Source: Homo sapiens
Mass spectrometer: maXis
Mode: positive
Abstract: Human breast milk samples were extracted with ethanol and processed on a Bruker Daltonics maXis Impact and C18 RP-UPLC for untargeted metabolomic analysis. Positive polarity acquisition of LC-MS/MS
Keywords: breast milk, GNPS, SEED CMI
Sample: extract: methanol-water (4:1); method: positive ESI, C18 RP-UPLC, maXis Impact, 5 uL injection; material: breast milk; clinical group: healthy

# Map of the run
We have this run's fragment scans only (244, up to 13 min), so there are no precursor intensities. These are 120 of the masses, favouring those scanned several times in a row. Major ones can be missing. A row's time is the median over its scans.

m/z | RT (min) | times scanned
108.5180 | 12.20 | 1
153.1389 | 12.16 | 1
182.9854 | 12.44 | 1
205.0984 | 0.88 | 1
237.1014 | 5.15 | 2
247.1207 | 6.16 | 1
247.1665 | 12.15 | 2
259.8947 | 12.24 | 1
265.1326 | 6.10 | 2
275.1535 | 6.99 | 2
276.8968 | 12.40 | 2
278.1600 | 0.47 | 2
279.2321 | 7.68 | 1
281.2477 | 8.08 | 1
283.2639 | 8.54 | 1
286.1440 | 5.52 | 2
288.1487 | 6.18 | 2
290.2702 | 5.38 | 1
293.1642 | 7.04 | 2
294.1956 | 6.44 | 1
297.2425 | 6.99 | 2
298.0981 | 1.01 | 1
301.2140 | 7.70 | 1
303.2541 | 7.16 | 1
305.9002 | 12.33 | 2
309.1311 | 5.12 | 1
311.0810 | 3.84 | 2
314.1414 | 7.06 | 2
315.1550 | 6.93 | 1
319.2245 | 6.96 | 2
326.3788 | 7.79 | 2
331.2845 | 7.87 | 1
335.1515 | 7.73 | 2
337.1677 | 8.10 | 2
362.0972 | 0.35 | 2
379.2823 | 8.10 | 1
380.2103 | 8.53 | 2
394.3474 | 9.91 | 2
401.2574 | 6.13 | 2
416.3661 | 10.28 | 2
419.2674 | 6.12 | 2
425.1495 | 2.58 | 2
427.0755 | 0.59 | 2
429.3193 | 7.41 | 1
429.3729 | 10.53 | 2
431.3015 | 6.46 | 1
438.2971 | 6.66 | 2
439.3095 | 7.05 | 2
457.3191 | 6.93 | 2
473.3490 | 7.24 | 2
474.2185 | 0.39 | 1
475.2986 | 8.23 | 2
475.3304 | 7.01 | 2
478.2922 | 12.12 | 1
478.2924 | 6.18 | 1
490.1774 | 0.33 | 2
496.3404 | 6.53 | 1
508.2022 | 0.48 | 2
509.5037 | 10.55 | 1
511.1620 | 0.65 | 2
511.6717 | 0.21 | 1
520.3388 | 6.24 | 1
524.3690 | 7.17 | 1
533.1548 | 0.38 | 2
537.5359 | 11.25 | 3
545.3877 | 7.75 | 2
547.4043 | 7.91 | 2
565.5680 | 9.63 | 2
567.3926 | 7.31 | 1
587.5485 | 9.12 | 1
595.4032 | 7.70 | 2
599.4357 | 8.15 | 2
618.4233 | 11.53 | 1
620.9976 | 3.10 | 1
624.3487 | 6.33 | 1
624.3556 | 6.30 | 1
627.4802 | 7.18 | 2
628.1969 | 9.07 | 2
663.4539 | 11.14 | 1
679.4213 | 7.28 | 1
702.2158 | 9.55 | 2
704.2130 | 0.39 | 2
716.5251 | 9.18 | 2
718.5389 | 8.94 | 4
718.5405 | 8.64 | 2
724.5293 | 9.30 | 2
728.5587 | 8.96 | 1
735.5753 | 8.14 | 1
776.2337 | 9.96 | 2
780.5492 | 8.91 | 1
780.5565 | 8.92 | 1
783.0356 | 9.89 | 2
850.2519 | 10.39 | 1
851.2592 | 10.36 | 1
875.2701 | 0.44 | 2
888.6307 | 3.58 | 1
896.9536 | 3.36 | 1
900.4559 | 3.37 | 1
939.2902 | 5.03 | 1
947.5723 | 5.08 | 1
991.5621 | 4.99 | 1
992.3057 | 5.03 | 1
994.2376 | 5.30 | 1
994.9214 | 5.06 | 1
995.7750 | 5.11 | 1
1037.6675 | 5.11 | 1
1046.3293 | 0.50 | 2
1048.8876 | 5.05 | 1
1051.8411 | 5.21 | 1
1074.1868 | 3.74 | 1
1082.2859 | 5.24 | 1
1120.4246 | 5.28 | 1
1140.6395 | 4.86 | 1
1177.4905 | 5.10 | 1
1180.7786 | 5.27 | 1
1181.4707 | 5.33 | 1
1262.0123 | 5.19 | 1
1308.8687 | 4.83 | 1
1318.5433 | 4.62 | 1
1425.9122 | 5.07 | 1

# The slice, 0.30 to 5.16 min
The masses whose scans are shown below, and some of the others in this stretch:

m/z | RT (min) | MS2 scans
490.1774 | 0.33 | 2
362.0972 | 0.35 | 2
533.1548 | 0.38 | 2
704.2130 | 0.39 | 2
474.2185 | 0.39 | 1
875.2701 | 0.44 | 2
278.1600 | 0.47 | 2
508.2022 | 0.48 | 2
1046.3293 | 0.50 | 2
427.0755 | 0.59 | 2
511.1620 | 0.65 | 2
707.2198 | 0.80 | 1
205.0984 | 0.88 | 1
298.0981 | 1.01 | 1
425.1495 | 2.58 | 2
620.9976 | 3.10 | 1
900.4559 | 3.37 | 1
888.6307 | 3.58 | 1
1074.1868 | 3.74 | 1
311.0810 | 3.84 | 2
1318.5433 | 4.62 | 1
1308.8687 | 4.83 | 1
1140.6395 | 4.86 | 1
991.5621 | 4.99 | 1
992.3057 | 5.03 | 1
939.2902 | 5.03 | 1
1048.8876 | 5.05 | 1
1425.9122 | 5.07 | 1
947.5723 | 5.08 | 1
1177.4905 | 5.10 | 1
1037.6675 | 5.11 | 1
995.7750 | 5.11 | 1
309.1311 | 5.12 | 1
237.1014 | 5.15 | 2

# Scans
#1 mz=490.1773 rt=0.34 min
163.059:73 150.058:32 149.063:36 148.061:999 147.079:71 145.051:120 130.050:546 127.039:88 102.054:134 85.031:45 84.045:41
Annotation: Likely magnesium adduct ion: MgC17H30N4O11+.

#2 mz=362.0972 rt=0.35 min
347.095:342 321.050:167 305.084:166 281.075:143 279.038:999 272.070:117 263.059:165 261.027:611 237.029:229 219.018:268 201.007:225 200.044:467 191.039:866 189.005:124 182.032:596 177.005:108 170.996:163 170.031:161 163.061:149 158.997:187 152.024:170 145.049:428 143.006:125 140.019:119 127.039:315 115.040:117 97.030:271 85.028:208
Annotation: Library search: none. Formula: undetermined. Neutral losses: C6H10O5 to 200.044. By mass alone: 127.039 C6H7O3+, 115.040 C5H7O3+, 85.028 C4H5O2+.

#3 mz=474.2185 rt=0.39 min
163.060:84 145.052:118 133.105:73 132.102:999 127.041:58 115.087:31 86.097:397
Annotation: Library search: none. Formula: undetermined. By mass alone: 132.102 C6H14NO2+, 86.097 C5H12N+. Commonly read as 86.097 (leucine or isoleucine immonium), though other structures fit.

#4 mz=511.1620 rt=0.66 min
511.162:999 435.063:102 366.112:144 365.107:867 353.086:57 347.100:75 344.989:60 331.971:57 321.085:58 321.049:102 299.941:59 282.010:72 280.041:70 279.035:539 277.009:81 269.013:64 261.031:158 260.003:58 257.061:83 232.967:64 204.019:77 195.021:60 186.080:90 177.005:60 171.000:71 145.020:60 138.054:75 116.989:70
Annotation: Ion C18H32NaO15+, likely [M+Na]+ of C18H32O15; structure open. Likely class: Organooxygen compounds.
Peak formulas, by exact mass: 279.035: C9H11O10+ | 353.086: C16H17O9+ | 511.162: C18H32NaO15+ (precursor)

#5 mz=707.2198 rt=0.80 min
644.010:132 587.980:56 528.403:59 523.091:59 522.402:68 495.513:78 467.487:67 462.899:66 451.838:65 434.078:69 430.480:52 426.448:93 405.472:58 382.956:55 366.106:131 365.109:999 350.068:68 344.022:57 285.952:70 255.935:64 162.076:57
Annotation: Best ion formula, uncertain: C24H44NaO22+. A better scan would help confirm this.
Peak formulas, by exact mass: 365.109: C14H21O11+

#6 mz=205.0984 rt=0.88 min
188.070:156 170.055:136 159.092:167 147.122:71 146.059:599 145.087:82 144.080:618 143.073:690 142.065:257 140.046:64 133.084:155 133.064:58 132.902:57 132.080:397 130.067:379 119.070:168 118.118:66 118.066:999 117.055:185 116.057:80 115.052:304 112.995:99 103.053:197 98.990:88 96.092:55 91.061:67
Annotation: Ion C11H13N2O2+, likely [M+H]+ of C11H12N2O2; structure open. A better scan would help confirm this.
Peak formulas, by exact mass: 118.066: C8H8N+ (loss of C3H5NO2) | 132.080: C9H10N+ (loss of C2H3NO2) | 133.064: C9H9O+ (loss of C2H4N2O) | 142.065: C10H8N+ (loss of CH5NO2) | 143.073: C10H9N+• | 144.080: C10H10N+ (loss of CH3NO2) | 159.092: C10H11N2+ (loss of CH2O2) | 188.070: C11H10NO2+ (loss of NH3)

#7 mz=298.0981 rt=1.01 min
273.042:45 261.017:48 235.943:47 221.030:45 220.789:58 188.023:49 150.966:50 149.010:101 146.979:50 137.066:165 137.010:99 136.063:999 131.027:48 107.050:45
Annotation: [M+H]+ of C11H15N5O3S; a weak lead is 5'-methylthioadenosine, CSCC1OC(n2cnc3c(N)ncnc32)C(O)C1O or something close to it.
Ranked candidates for C11H15N5O3S [M+H]+: 22% 5'-methylthioadenosine, CSCC1OC(n2cnc3c(N)ncnc32)C(O)C1O | 3% CCSC1OC(n2cnc3c(N)ncnc32)C(O)C1O (in silico) | 75% none of these
Peak formulas, by exact mass: 107.050: C7H7O+ (loss of C4H9N5O2S) | 131.027: C4H7N2OS+ (loss of C7H9N3O2) | 136.063: C7H8N2O+•

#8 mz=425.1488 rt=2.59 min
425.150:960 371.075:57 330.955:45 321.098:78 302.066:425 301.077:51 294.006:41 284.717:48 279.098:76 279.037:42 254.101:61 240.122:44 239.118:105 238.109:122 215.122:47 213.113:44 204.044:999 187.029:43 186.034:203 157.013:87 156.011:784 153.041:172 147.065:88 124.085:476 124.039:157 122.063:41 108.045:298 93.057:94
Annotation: Best ion formula, uncertain: C18H25N4O6S+.
Ranked candidates for C18H24N4O6S [M+H]+: 15% Cc1cc(C)nc(NS(=O)(=O)c2ccc(NC3OC(C)C(O)C(O)C3O)cc2)n1 (in silico) | 85% none of these
Peak formulas, by exact mass: 108.045: C6H6NO+ | 122.063: C4H12NOS+ | 124.039: C6H6NO2+ | 147.065: C6H11O4+ | 153.041: C5H5N4O2+ | 156.011: C6H6NO2S+ | 215.122: C10H19N2OS+ | 279.037: C10H7N4O6+ (loss of C8H18S) | 279.098: C13H15N2O5+ (loss of C5H10N2OS) | 302.066: C15H12NO6+ | 321.098: C17H13N4O3+ | 425.150: C18H25N4O6S+ (precursor)

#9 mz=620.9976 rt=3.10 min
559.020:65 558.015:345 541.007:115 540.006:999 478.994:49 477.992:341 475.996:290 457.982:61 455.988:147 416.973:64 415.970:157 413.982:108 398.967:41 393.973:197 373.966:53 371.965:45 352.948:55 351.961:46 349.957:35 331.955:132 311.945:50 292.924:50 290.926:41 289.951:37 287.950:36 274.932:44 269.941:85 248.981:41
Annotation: Likely inorganic or metal-containing ion.

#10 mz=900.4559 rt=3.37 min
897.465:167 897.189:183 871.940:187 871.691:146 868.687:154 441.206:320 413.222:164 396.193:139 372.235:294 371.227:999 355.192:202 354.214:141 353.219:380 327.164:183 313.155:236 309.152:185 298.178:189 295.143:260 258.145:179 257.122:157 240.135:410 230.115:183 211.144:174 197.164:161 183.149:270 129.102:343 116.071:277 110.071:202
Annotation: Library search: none. Formula: undetermined. By mass alone: 129.102 C6H13N2O+, 116.071 C5H10NO2+, 110.071 C5H8N3+. Commonly read as 110.071 (histidine immonium), though other structures fit.

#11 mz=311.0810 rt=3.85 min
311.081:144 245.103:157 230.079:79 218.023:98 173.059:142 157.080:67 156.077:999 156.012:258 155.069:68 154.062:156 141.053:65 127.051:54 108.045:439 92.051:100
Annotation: [M+H]+ of C12H14N4O4S, probably Sulfadimethoxine, COc1cc(NS(=O)(=O)c2ccc(N)cc2)nc(OC)n1. Likely class: Benzene and substituted derivatives.
Ranked candidates for C12H14N4O4S [M+H]+: 79% Sulfadimethoxine, COc1cc(NS(=O)(=O)c2ccc(N)cc2)nc(OC)n1 | 9% sulphamoprine, COc1cc(OC)nc(NS(=O)(=O)c2ccc(N)cc2)n1 | 5% Sulfadoxine, COc1ncnc(NS(=O)(=O)c2ccc(N)cc2)c1OC | 7% none of these
Peak formulas, by exact mass: 108.045: C6H6NO+ | 127.051: C5H7N2O2+ (loss of C7H8N2O2S) | 156.012: C6H6NO2S+ (*S(=O)(=O)c1ccc(N)cc1) | 156.077: C6H10N3O2+ (*Nc1cc(OC)nc(OC)n1) | 173.059: C9H7N3O+• | 218.023: C6H8N3O4S+ (*S(=O)(=O)Nc1cc(OC)nc(OC)n1) | 245.103: C12H13N4O2+ (loss of H2O2S) | 311.081: C12H15N4O4S+ (precursor)

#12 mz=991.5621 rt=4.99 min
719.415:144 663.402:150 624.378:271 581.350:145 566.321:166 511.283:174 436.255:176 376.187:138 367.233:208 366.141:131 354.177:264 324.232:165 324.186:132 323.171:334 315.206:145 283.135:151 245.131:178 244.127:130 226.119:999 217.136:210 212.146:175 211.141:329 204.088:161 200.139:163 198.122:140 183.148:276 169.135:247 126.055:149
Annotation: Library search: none. Formula: undetermined. By mass alone: 126.055 C6H8NO2+.

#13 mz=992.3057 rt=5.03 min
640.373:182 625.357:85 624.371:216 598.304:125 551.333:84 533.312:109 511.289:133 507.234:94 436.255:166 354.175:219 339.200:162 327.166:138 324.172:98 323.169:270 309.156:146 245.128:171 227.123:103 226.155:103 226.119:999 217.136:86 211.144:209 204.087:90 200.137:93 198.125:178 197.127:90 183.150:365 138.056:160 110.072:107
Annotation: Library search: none. Formula: undetermined.

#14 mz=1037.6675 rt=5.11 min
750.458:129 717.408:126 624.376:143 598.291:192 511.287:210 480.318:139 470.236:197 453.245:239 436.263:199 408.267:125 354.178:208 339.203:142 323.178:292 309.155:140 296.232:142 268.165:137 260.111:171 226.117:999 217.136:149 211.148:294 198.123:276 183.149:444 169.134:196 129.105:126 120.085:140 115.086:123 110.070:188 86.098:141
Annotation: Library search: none. Formula: undetermined. By mass alone: 169.134 C9H17N2O+, 115.086 C5H11N2O+.

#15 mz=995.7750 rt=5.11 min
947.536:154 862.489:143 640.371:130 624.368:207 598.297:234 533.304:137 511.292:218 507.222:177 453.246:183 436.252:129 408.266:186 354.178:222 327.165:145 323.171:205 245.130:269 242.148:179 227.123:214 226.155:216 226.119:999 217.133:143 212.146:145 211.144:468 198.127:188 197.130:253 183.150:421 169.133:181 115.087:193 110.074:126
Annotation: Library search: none. Formula: undetermined. By mass alone: 115.087 C5H11N2O+.

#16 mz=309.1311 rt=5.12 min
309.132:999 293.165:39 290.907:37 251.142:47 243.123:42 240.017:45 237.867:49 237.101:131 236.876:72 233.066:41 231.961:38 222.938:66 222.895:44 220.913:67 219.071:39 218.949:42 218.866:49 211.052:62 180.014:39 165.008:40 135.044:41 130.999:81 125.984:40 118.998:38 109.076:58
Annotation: Best ion formula, uncertain: C14H22NaO6+. This ion alone may not settle the call.

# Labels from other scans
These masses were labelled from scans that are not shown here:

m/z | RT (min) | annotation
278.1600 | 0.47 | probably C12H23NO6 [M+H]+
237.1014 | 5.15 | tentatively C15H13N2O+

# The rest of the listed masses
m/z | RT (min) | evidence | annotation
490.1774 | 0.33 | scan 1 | probably a magnesium adduct ion
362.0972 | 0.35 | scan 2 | not assigned
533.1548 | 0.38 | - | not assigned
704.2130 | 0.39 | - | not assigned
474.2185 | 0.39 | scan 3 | not assigned
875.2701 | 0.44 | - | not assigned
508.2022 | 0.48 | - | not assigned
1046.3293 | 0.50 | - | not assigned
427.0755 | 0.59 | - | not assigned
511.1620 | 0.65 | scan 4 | probably C18H32O15 [M+Na]+
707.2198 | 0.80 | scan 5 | tentatively C24H44NaO22+
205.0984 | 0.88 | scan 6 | probably C11H12N2O2 [M+H]+
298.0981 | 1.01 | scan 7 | tentatively 5'-methylthioadenosine or an isomer, C11H15N5O3S [M+H]+
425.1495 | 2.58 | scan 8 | tentatively C18H25N4O6S+
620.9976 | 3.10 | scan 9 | probably an inorganic or metal-containing ion
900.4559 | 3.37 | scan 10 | not assigned
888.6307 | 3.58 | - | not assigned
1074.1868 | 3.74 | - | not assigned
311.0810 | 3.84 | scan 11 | likely Sulfadimethoxine, C12H14N4O4S [M+H]+, often an added standard
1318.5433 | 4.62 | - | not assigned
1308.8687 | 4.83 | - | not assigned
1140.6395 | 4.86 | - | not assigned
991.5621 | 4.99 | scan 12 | not assigned
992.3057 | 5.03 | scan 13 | not assigned
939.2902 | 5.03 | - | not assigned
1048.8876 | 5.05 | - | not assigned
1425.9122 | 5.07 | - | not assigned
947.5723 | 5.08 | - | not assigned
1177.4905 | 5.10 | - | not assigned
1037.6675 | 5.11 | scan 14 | not assigned
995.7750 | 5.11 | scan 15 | not assigned
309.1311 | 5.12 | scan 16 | tentatively C14H22NaO6+